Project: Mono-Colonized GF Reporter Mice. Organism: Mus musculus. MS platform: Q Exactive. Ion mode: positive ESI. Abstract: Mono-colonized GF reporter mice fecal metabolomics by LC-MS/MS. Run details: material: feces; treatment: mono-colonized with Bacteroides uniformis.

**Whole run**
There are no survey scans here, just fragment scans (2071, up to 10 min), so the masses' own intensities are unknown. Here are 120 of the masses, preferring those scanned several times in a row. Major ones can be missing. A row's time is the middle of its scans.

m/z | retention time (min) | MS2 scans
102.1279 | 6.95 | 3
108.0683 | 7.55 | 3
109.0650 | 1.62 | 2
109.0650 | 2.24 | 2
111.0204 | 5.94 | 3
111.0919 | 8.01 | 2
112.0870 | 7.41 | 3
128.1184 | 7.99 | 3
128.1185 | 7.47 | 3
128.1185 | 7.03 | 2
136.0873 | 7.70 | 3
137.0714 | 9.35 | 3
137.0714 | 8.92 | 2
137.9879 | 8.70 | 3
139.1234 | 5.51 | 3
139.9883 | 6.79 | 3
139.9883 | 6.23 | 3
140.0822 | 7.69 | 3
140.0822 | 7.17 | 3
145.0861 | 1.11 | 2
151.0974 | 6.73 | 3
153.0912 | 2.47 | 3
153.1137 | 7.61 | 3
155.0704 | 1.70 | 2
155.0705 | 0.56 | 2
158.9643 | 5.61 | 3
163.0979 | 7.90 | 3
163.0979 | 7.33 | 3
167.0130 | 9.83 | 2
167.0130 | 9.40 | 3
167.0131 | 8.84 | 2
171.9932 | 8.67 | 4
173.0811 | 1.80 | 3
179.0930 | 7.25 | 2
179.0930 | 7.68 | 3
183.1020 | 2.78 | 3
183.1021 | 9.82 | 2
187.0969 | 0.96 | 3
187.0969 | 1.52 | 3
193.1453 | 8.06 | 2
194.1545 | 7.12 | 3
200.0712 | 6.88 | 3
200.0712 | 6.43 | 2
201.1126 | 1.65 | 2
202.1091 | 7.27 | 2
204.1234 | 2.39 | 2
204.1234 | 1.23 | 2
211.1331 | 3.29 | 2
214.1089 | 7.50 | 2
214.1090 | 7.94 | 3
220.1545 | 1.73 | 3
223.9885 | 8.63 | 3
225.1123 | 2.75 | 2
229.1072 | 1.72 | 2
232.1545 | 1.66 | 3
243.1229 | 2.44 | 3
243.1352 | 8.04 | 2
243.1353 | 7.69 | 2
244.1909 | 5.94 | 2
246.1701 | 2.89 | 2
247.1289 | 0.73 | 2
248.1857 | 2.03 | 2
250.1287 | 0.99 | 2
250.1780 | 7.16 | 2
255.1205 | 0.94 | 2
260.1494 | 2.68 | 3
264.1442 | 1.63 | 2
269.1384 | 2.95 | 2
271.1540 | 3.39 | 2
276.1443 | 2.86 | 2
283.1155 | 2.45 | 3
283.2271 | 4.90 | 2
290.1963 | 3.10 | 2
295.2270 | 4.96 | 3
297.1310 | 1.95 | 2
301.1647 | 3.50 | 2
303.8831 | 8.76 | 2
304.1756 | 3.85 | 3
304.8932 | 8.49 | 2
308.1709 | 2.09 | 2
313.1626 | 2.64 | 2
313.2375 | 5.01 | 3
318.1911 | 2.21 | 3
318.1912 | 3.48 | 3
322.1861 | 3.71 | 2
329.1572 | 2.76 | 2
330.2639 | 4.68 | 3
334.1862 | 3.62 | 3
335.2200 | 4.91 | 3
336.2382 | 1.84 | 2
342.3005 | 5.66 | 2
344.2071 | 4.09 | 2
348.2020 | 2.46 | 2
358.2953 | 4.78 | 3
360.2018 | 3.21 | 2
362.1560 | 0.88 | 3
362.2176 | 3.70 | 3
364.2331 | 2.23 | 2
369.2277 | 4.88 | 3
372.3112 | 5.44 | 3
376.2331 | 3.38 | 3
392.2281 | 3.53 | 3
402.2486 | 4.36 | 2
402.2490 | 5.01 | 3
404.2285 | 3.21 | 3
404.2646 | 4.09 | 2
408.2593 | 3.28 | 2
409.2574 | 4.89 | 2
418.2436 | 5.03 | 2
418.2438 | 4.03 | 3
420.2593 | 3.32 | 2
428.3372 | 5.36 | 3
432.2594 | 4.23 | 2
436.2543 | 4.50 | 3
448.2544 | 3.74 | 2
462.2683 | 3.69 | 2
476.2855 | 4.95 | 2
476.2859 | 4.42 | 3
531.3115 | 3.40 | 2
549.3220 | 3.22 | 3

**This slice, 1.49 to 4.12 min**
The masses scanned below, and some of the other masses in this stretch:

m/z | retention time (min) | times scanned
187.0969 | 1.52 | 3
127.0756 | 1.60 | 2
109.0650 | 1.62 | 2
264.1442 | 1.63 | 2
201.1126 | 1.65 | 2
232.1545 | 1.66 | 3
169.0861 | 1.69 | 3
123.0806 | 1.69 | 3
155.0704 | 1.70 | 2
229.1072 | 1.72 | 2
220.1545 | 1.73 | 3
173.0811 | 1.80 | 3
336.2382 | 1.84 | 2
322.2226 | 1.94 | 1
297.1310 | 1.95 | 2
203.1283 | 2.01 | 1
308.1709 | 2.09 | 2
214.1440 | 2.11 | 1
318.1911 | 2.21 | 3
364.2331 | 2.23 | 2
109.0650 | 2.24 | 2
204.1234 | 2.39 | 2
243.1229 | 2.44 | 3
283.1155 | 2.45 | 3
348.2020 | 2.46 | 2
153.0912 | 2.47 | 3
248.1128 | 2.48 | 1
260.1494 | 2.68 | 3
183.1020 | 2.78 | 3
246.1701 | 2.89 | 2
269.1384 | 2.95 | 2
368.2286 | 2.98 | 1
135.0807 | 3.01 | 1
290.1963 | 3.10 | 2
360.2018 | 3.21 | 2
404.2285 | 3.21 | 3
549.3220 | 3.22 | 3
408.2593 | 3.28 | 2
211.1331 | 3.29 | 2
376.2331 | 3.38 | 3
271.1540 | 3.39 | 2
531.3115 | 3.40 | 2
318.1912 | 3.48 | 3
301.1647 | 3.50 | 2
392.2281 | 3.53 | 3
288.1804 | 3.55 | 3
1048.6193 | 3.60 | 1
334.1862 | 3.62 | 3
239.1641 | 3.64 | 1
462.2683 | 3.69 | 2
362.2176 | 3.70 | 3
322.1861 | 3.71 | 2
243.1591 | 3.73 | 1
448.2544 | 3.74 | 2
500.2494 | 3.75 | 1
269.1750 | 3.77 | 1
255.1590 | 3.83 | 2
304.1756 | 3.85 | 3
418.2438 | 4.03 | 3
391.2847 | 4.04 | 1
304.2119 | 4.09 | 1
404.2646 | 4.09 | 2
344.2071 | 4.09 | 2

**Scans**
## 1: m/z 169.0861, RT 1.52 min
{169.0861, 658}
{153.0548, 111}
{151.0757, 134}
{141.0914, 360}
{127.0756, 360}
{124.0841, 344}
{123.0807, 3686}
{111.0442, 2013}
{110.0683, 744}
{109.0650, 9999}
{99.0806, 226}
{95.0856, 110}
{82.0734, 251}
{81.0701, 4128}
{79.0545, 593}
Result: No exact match. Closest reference: 4-hydroxy-3-methylbenzoic acid, Cc1cc(C(=O)O)ccc1O ([M+H]+ 153.0546), shifted by +16.0313 (+CH4). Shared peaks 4, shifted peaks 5. That gives C9H12O3 ([M+H]+). The scaffold is a hypothesis.
Assigned peaks:
- 79.0545 C6H7+
- 81.0701 C6H9+
- 95.0856 C7H11+
- 109.0650 C7H9O+
- 111.0442 C6H7O2+
- 127.0756 C7H11O2+
- 141.0914 C8H13O2+
- 151.0757 C9H11O2+
- 153.0548 C8H9O3+
- 169.0861 precursor

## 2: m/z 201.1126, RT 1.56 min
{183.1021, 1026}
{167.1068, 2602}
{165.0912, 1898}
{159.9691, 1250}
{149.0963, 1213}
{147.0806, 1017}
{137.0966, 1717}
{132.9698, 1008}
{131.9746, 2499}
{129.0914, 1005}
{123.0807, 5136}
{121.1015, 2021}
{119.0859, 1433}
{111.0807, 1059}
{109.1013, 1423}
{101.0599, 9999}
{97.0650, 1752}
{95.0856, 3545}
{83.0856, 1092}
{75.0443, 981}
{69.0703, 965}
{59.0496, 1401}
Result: Composition C10H17O4+; not identified further. Confidence 0.93.
Assigned peaks:
- 59.0496 C3H7O+
- 69.0703 C5H9+
- 75.0443 C3H7O2+
- 83.0856 C6H11+
- 95.0856 C7H11+
- 97.0650 C6H9O+
- 101.0599 C5H9O2+
- 109.1013 C8H13+
- 111.0807 C7H11O+
- 119.0859 C9H11+
- 129.0914 C7H13O2+
- 147.0806 C10H11O+
- 165.0912 C10H13O2+
- 183.1021 C10H15O3+

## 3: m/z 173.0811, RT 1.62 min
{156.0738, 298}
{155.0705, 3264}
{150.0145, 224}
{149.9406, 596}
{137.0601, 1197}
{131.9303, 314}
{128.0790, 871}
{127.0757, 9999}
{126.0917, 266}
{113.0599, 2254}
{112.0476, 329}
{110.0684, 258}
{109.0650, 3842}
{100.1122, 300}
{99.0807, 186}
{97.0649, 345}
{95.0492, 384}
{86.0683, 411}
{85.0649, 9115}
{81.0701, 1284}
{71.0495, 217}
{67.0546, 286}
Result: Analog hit: adipic acid | O=C(O)CCCCC(=O)O | [M+H]+ | delta +26.0157 | +C2H2. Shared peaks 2, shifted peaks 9. That gives C8H12O4 ([M+H]+). The link is tentative.
Assigned peaks:
- 81.0701 C6H9+
- 85.0649 C5H9O+
- 99.0807 C6H11O+
- 109.0650 C7H9O+
- 127.0757 C7H11O2+
- 137.0601 C8H9O2+
- 155.0705 C8H11O3+

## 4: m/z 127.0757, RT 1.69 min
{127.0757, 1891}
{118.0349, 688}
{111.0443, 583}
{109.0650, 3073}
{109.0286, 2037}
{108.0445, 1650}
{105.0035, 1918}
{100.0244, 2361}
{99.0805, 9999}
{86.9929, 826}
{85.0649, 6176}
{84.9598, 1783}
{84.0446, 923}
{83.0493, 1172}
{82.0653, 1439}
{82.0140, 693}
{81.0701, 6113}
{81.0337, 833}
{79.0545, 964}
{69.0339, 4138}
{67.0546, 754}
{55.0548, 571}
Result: Composition C7H11O2+; not identified further. May be an in-source fragment. Confidence 1.00.
Assigned peaks:
- 55.0548 C4H7+
- 67.0546 C5H7+
- 69.0339 C4H5O+
- 79.0545 C6H7+
- 81.0337 C5H5O+
- 81.0701 C6H9+
- 83.0493 C5H7O+
- 85.0649 C5H9O+
- 99.0805 C6H11O+
- 109.0650 C7H9O+
- 111.0443 C6H7O2+
- 127.0757 precursor

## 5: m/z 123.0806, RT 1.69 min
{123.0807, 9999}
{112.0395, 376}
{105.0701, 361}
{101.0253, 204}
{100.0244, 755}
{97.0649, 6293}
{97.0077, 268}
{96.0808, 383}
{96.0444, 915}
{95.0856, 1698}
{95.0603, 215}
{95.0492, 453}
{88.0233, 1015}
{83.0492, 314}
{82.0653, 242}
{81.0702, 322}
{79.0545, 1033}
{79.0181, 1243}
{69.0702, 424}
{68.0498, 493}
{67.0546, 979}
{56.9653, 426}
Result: Composition C8H11O+; not identified further. Confidence 1.00.
Assigned peaks:
- 67.0546 C5H7+
- 69.0702 C5H9+
- 79.0181 C5H3O+
- 79.0545 C6H7+
- 81.0702 C6H9+
- 83.0492 C5H7O+
- 95.0492 C6H7O+
- 95.0856 C7H11+
- 97.0649 C6H9O+
- 105.0701 C8H9+

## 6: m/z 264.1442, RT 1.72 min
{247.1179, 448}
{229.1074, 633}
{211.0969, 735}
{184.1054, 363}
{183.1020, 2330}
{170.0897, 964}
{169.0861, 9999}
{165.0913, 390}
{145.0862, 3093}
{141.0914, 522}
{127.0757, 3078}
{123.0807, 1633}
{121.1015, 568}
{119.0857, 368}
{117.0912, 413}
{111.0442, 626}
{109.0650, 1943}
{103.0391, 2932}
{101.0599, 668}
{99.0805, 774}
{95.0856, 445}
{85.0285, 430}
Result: Composition C11H22NO6+; not identified further. Confidence 0.99.
Assigned peaks:
- 85.0285 C4H5O2+
- 95.0856 C7H11+
- 99.0805 C6H11O+
- 101.0599 C5H9O2+
- 103.0391 C4H7O3+
- 109.0650 C7H9O+
- 111.0442 C6H7O2+
- 117.0912 C6H13O2+
- 127.0757 C7H11O2+
- 141.0914 C8H13O2+
- 145.0862 C7H13O3+
- 169.0861 C9H13O3+
- 183.1020 C10H15O3+
- 211.0969 C11H15O4+
- 229.1074 C11H17O5+
- 247.1179 C11H19O6+

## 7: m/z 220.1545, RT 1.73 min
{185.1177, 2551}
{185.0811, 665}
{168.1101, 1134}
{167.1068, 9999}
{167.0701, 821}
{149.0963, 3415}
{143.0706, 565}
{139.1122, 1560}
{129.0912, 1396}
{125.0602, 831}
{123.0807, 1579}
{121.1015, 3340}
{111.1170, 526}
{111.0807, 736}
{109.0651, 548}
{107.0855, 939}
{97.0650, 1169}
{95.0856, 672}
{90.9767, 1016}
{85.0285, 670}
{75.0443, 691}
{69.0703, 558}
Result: Ion C10H22NO4+, likely [M+NH4]+ of C10H18O4; structure open. Confidence 0.96.
Assigned peaks:
- 69.0703 C5H9+
- 75.0443 C3H7O2+
- 85.0285 C4H5O2+
- 95.0856 C7H11+
- 97.0650 C6H9O+
- 107.0855 C8H11+
- 109.0651 C7H9O+
- 111.0807 C7H11O+
- 111.1170 C8H15+
- 125.0602 C7H9O2+
- 129.0912 C7H13O2+
- 139.1122 C9H15O+
- 143.0706 C7H11O3+
- 149.0963 C10H13O+
- 167.1068 C10H15O2+
- 185.1177 C10H17O3+

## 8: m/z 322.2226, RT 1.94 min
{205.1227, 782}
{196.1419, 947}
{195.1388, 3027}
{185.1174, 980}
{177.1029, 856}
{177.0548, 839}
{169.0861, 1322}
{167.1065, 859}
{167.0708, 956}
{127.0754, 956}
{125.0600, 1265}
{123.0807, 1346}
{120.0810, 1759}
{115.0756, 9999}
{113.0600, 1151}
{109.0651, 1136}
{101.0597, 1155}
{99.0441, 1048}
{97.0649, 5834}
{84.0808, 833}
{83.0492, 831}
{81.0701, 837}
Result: Ion C15H32NO6+, likely [M+NH4]+ of C15H28O6; structure open. Confidence 0.92.
Assigned peaks:
- 81.0701 C6H9+
- 83.0492 C5H7O+
- 97.0649 C6H9O+
- 99.0441 C5H7O2+
- 101.0597 C5H9O2+
- 109.0651 C7H9O+
- 113.0600 C6H9O2+
- 115.0756 C6H11O2+
- 125.0600 C7H9O2+
- 127.0754 C7H11O2+
- 167.0708 C9H11O3+
- 167.1065 C10H15O2+
- 169.0861 C9H13O3+
- 195.1388 C12H19O2+
- 205.1227 C13H17O2+

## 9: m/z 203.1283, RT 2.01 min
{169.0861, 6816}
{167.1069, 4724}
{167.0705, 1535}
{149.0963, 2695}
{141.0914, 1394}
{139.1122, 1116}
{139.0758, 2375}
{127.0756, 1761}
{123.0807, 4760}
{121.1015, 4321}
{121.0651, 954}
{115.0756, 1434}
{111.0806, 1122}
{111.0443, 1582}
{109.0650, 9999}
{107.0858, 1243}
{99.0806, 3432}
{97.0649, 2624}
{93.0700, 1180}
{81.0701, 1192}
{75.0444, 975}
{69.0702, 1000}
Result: Ion C10H19O4+, likely [M+H]+ of C10H18O4; structure open. Confidence 0.87.
Assigned peaks:
- 69.0702 C5H9+
- 75.0444 C3H7O2+
- 81.0701 C6H9+
- 93.0700 C7H9+
- 97.0649 C6H9O+
- 99.0806 C6H11O+
- 107.0858 C8H11+
- 109.0650 C7H9O+
- 111.0443 C6H7O2+
- 111.0806 C7H11O+
- 115.0756 C6H11O2+
- 121.0651 C8H9O+
- 127.0756 C7H11O2+
- 139.0758 C8H11O2+
- 139.1122 C9H15O+
- 141.0914 C8H13O2+
- 149.0963 C10H13O+
- 167.1069 C10H15O2+
- 169.0861 C9H13O3+

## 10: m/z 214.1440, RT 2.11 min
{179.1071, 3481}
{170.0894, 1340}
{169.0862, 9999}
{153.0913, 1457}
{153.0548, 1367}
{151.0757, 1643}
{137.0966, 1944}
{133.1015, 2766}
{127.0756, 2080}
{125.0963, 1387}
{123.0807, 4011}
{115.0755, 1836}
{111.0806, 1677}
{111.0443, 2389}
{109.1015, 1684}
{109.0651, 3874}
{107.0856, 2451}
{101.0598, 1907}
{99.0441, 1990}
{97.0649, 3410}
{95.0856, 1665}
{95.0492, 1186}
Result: Composition C11H20NO3+; not identified further. Confidence 0.99.
Assigned peaks:
- 95.0492 C6H7O+
- 95.0856 C7H11+
- 97.0649 C6H9O+
- 99.0441 C5H7O2+
- 101.0598 C5H9O2+
- 107.0856 C8H11+
- 109.0651 C7H9O+
- 109.1015 C8H13+
- 111.0443 C6H7O2+
- 111.0806 C7H11O+
- 115.0755 C6H11O2+
- 125.0963 C8H13O+
- 127.0756 C7H11O2+
- 133.1015 C10H13+
- 151.0757 C9H11O2+
- 153.0913 C9H13O2+
- 169.0862 C9H13O3+
- 179.1071 C11H15O2+

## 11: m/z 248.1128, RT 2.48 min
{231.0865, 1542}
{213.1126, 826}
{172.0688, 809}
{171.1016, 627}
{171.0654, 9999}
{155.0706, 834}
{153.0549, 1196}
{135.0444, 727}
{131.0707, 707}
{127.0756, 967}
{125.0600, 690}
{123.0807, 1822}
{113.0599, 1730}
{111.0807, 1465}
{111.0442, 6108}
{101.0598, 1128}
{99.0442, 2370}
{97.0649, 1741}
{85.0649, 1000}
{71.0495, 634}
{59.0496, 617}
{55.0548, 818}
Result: Ion C10H18NO6+, likely [M+NH4]+ of C10H14O6; structure open. Confidence 0.95.
Assigned peaks:
- 55.0548 C4H7+
- 59.0496 C3H7O+
- 71.0495 C4H7O+
- 85.0649 C5H9O+
- 97.0649 C6H9O+
- 99.0442 C5H7O2+
- 101.0598 C5H9O2+
- 111.0442 C6H7O2+
- 111.0807 C7H11O+
- 113.0599 C6H9O2+
- 125.0600 C7H9O2+
- 127.0756 C7H11O2+
- 131.0707 C6H11O3+
- 135.0444 C8H7O2+
- 153.0549 C8H9O3+
- 155.0706 C8H11O3+
- 171.0654 C8H11O4+
- 171.1016 C9H15O3+
- 231.0865 C10H15O6+

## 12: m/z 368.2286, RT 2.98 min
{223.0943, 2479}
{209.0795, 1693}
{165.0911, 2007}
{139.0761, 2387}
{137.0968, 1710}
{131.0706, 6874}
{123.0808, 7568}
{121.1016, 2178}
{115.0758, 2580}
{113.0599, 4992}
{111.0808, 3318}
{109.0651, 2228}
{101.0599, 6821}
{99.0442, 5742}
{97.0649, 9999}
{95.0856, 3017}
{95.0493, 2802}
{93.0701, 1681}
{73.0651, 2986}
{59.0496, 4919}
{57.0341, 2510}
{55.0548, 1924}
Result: Ion C16H34NO8+, likely [M+NH4]+ of C16H30O8; structure open. Confidence 0.97.
Assigned peaks:
- 55.0548 C4H7+
- 57.0341 C3H5O+
- 59.0496 C3H7O+
- 73.0651 C4H9O+
- 93.0701 C7H9+
- 95.0493 C6H7O+
- 95.0856 C7H11+
- 97.0649 C6H9O+
- 99.0442 C5H7O2+
- 101.0599 C5H9O2+
- 109.0651 C7H9O+
- 111.0808 C7H11O+
- 113.0599 C6H9O2+
- 115.0758 C6H11O2+
- 131.0706 C6H11O3+
- 139.0761 C8H11O2+
- 165.0911 C10H13O2+

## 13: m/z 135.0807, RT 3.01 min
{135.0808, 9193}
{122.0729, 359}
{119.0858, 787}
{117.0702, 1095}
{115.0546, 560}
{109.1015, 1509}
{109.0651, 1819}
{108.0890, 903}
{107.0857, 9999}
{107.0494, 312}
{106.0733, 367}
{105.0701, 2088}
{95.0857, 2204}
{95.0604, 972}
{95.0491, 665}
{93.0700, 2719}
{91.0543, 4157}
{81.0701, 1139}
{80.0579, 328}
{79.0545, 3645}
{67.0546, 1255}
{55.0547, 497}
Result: Composition C9H11O+; not identified further. Confidence 1.00.
Assigned peaks:
- 55.0547 C4H7+
- 67.0546 C5H7+
- 79.0545 C6H7+
- 81.0701 C6H9+
- 91.0543 C7H7+
- 93.0700 C7H9+
- 95.0491 C6H7O+
- 105.0701 C8H9+
- 107.0857 C8H11+
- 109.0651 C7H9O+
- 117.0702 C9H9+
- 135.0808 precursor

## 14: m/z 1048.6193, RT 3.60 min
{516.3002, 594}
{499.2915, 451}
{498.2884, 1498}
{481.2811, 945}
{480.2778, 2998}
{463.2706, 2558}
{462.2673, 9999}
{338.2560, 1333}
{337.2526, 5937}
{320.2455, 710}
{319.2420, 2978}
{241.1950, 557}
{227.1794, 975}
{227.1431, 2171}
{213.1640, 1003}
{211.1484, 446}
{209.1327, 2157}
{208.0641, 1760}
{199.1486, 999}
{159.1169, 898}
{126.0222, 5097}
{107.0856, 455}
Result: Composition C52H94N3O14S2+; not identified further. This ion alone may not settle the call. Confidence 0.96.
Assigned peaks:
- 107.0856 C8H11+
- 126.0222 C2H8NO3S+
- 159.1169 C12H15+
- 199.1486 C15H19+
- 208.0641 C7H14NO4S+
- 211.1484 C16H19+
- 213.1640 C16H21+
- 227.1431 C16H19O+
- 227.1794 C17H23+
- 241.1950 C18H25+

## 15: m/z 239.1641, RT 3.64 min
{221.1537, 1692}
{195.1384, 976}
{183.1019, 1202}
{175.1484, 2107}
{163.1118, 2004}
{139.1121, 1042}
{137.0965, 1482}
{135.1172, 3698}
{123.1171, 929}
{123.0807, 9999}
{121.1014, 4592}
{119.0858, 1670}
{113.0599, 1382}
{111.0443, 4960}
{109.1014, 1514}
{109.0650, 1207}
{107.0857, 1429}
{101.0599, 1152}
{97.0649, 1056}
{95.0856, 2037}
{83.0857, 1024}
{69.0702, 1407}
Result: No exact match. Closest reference: Walleminone, C=C1CC(O)C(O)C(C)C(=O)CC2C1CC2(C)C ([M+H]+ 253.1798), shifted by -14.0157 (-CH2). (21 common, 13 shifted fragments) Formula C14H22O3, [M+H]+. The formula is firmer than the structure.
Assigned peaks:
- 69.0702 C5H9+
- 83.0857 C6H11+
- 95.0856 C7H11+
- 97.0649 C6H9O+
- 107.0857 C8H11+
- 109.0650 C7H9O+
- 109.1014 C8H13+
- 111.0443 C6H7O2+
- 119.0858 C9H11+
- 123.1171 C9H15+
- 135.1172 C10H15+
- 163.1118 C11H15O+
- 175.1484 C13H19+
- 183.1019 C10H15O3+
- 221.1537 C14H21O2+

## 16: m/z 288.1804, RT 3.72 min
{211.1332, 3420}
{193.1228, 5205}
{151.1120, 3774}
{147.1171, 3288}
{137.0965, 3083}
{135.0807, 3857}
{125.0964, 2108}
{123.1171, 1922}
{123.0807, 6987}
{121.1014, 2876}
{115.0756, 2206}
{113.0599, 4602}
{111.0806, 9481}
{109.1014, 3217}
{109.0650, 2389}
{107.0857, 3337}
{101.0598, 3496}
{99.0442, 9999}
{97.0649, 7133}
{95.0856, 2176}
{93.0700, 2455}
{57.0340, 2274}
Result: Composition C14H26NO5+; not identified further. Confidence 0.96.
Assigned peaks:
- 57.0340 C3H5O+
- 93.0700 C7H9+
- 95.0856 C7H11+
- 97.0649 C6H9O+
- 99.0442 C5H7O2+
- 101.0598 C5H9O2+
- 107.0857 C8H11+
- 109.0650 C7H9O+
- 109.1014 C8H13+
- 111.0806 C7H11O+
- 113.0599 C6H9O2+
- 115.0756 C6H11O2+
- 123.1171 C9H15+
- 125.0964 C8H13O+
- 135.0807 C9H11O+
- 147.1171 C11H15+
- 151.1120 C10H15O+
- 193.1228 C12H17O2+
- 211.1332 C12H19O3+

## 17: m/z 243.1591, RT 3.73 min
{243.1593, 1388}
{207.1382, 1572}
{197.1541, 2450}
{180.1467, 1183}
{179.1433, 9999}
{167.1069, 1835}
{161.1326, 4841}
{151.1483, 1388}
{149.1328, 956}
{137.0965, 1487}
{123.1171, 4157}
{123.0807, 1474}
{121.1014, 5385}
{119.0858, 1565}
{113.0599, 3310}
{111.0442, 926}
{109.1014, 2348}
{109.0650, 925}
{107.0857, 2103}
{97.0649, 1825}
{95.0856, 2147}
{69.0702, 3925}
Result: Composition C13H23O4+; not identified further. Confidence 1.00.
Assigned peaks:
- 69.0702 C5H9+
- 95.0856 C7H11+
- 97.0649 C6H9O+
- 107.0857 C8H11+
- 109.0650 C7H9O+
- 109.1014 C8H13+
- 111.0442 C6H7O2+
- 113.0599 C6H9O2+
- 119.0858 C9H11+
- 123.1171 C9H15+
- 149.1328 C11H17+
- 151.1483 C11H19+
- 161.1326 C12H17+
- 167.1069 C10H15O2+
- 179.1433 C12H19O+
- 197.1541 C12H21O2+
- 207.1382 C13H19O2+
- 243.1593 precursor

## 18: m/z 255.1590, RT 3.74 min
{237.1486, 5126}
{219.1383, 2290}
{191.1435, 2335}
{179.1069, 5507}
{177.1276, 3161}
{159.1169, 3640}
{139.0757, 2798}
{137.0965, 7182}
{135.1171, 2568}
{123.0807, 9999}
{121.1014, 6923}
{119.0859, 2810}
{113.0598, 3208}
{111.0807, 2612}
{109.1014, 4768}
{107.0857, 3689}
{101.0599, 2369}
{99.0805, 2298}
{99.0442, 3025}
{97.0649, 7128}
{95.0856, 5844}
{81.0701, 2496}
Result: Composition C14H23O4+; not identified further. Confidence 1.00.
Assigned peaks:
- 81.0701 C6H9+
- 95.0856 C7H11+
- 97.0649 C6H9O+
- 99.0442 C5H7O2+
- 99.0805 C6H11O+
- 101.0599 C5H9O2+
- 107.0857 C8H11+
- 109.1014 C8H13+
- 111.0807 C7H11O+
- 113.0598 C6H9O2+
- 119.0859 C9H11+
- 135.1171 C10H15+
- 139.0757 C8H11O2+
- 159.1169 C12H15+
- 177.1276 C12H17O+
- 179.1069 C11H15O2+
- 191.1435 C13H19O+
- 219.1383 C14H19O2+
- 237.1486 C14H21O3+

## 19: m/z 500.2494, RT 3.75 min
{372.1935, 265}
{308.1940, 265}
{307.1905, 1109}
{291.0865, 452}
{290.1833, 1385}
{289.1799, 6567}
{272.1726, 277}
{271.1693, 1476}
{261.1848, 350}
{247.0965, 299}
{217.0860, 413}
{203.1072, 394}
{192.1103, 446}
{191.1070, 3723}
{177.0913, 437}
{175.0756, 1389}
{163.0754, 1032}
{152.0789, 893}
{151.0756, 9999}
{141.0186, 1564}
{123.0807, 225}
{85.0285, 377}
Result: Ion C24H38NO10+, likely [M+NH4]+ of C24H34O10; structure open. Confidence 0.99.
Assigned peaks:
- 141.0186 C6H5O4+
- 151.0756 C9H11O2+
- 163.0754 C10H11O2+
- 175.0756 C11H11O2+
- 177.0913 C11H13O2+
- 191.1070 C12H15O2+
- 217.0860 C13H13O3+
- 271.1693 C18H23O2+
- 289.1799 C18H25O3+
- 307.1905 C18H27O4+

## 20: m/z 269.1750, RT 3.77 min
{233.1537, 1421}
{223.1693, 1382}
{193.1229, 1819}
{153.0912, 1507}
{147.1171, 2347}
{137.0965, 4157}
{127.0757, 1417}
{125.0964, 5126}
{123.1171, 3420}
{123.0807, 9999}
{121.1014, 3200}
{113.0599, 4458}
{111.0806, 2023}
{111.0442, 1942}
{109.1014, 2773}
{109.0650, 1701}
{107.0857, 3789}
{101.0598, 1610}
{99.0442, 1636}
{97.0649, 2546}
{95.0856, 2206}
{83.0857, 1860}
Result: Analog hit: Dihydroartemisinin | CC1CCC2C(C)C(O)OC3OC4(C)CCC1C32OO4 | [M+H-H2O]+ | delta +2.0157 | +H2. 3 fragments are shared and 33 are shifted. That gives C15H25O4+. The scaffold is a hypothesis.
Assigned peaks:
- 83.0857 C6H11+
- 95.0856 C7H11+
- 97.0649 C6H9O+
- 107.0857 C8H11+
- 109.0650 C7H9O+
- 109.1014 C8H13+
- 111.0806 C7H11O+
- 123.1171 C9H15+
- 125.0964 C8H13O+
- 147.1171 C11H15+
- 153.0912 C9H13O2+
- 193.1229 C12H17O2+
- 223.1693 C14H23O2+
- 233.1537 C15H21O2+

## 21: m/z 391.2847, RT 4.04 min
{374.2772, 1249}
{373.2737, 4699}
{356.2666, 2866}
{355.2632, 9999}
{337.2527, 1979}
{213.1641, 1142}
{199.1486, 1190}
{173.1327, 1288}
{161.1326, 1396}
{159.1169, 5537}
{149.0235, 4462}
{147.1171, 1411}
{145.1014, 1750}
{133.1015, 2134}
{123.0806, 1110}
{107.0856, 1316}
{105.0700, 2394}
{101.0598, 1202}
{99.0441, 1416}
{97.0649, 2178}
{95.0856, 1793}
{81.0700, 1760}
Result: Composition C24H39O4+; not identified further. Confidence 1.00. Class: Steroids and steroid derivatives.
Assigned peaks:
- 81.0700 C6H9+
- 95.0856 C7H11+
- 97.0649 C6H9O+
- 99.0441 C5H7O2+
- 101.0598 C5H9O2+
- 105.0700 C8H9+
- 107.0856 C8H11+
- 133.1015 C10H13+
- 145.1014 C11H13+
- 147.1171 C11H15+
- 149.0235 C8H5O3+
- 159.1169 C12H15+
- 161.1326 C12H17+
- 173.1327 C13H17+
- 199.1486 C15H19+
- 213.1641 C16H21+
- 337.2527 C24H33O+
- 355.2632 C24H35O2+
- 373.2737 C24H37O3+

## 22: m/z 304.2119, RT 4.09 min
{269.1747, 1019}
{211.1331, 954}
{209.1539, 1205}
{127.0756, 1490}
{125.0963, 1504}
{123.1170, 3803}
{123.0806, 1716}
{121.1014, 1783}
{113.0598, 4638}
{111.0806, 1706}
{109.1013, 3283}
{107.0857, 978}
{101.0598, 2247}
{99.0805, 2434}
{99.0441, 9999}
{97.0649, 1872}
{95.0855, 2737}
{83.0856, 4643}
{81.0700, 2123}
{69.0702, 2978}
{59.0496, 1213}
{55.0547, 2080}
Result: Composition C15H30NO5+; not identified further. Confidence 1.00.
Assigned peaks:
- 55.0547 C4H7+
- 59.0496 C3H7O+
- 69.0702 C5H9+
- 81.0700 C6H9+
- 83.0856 C6H11+
- 95.0855 C7H11+
- 97.0649 C6H9O+
- 99.0441 C5H7O2+
- 99.0805 C6H11O+
- 101.0598 C5H9O2+
- 107.0857 C8H11+
- 109.1013 C8H13+
- 111.0806 C7H11O+
- 113.0598 C6H9O2+
- 123.1170 C9H15+
- 125.0963 C8H13O+
- 127.0756 C7H11O2+
- 209.1539 C13H21O2+
- 211.1331 C12H19O3+
- 269.1747 C15H25O4+

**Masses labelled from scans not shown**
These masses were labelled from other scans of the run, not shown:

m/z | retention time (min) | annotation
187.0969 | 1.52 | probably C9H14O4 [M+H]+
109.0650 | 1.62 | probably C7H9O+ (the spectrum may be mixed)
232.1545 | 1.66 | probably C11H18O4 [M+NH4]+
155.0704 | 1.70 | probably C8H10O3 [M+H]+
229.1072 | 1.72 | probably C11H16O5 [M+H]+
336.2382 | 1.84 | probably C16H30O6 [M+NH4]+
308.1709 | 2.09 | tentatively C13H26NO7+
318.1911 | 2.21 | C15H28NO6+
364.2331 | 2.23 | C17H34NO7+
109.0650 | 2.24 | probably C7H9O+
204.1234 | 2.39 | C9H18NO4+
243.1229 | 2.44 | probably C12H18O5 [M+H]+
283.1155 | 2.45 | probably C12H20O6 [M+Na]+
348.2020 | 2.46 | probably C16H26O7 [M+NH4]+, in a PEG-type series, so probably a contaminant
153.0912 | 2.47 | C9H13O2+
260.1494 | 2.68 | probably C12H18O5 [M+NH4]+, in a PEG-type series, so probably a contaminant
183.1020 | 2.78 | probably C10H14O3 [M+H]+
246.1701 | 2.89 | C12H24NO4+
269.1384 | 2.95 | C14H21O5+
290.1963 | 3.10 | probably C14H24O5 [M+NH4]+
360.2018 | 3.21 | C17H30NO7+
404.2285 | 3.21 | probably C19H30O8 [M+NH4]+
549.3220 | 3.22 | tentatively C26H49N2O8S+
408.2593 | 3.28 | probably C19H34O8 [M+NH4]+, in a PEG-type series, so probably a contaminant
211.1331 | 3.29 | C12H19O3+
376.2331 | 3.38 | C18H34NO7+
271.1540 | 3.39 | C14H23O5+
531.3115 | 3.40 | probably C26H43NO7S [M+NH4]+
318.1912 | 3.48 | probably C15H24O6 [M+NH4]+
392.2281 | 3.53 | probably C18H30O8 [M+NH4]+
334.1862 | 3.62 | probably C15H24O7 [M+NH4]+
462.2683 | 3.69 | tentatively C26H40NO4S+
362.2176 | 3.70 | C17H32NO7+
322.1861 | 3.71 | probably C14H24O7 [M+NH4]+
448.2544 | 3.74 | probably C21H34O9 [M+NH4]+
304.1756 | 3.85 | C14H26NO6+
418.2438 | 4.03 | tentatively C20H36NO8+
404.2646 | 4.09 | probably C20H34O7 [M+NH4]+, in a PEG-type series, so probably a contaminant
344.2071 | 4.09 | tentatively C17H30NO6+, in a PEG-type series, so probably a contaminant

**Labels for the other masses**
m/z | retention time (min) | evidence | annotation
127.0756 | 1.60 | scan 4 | C7H11O2+
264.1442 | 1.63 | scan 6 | C11H22NO6+
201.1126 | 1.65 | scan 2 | C10H17O4+
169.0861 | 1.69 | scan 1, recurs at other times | probably C9H12O3 [M+H]+ (perhaps background, or a peak's tail)
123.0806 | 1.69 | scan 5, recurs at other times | C8H11O+ (perhaps background, or a peak's tail)
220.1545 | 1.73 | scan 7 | probably C10H18O4 [M+NH4]+
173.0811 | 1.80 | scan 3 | probably C8H12O4 [M+H]+
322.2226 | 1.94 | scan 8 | probably C15H28O6 [M+NH4]+
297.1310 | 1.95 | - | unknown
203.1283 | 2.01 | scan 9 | probably C10H18O4 [M+H]+
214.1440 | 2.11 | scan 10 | C11H20NO3+
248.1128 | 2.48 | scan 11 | probably C10H14O6 [M+NH4]+
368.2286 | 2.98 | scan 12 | probably C16H30O8 [M+NH4]+
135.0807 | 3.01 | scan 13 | C9H11O+
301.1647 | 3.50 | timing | probably [M+H]+ of the molecule that gives 318.1912 (C15H24O6)
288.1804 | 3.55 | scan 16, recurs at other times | C14H26NO5+ (perhaps background, or a peak's tail)
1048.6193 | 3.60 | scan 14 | probably C52H94N3O14S2+
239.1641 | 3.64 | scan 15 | probably C14H22O3 [M+H]+
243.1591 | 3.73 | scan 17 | C13H23O4+
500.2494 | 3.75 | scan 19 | probably C24H34O10 [M+NH4]+
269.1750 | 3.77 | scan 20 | C15H25O4+
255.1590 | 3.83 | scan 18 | C14H23O4+
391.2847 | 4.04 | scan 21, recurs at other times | C24H39O4+ (perhaps background, or a peak's tail)
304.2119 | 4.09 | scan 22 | C15H30NO5+

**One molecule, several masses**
- At 3.48 min, 2 masses probably come from one molecule, C15H24O6: 318.1912 [M+NH4]+ and 301.1647 [M+H]+.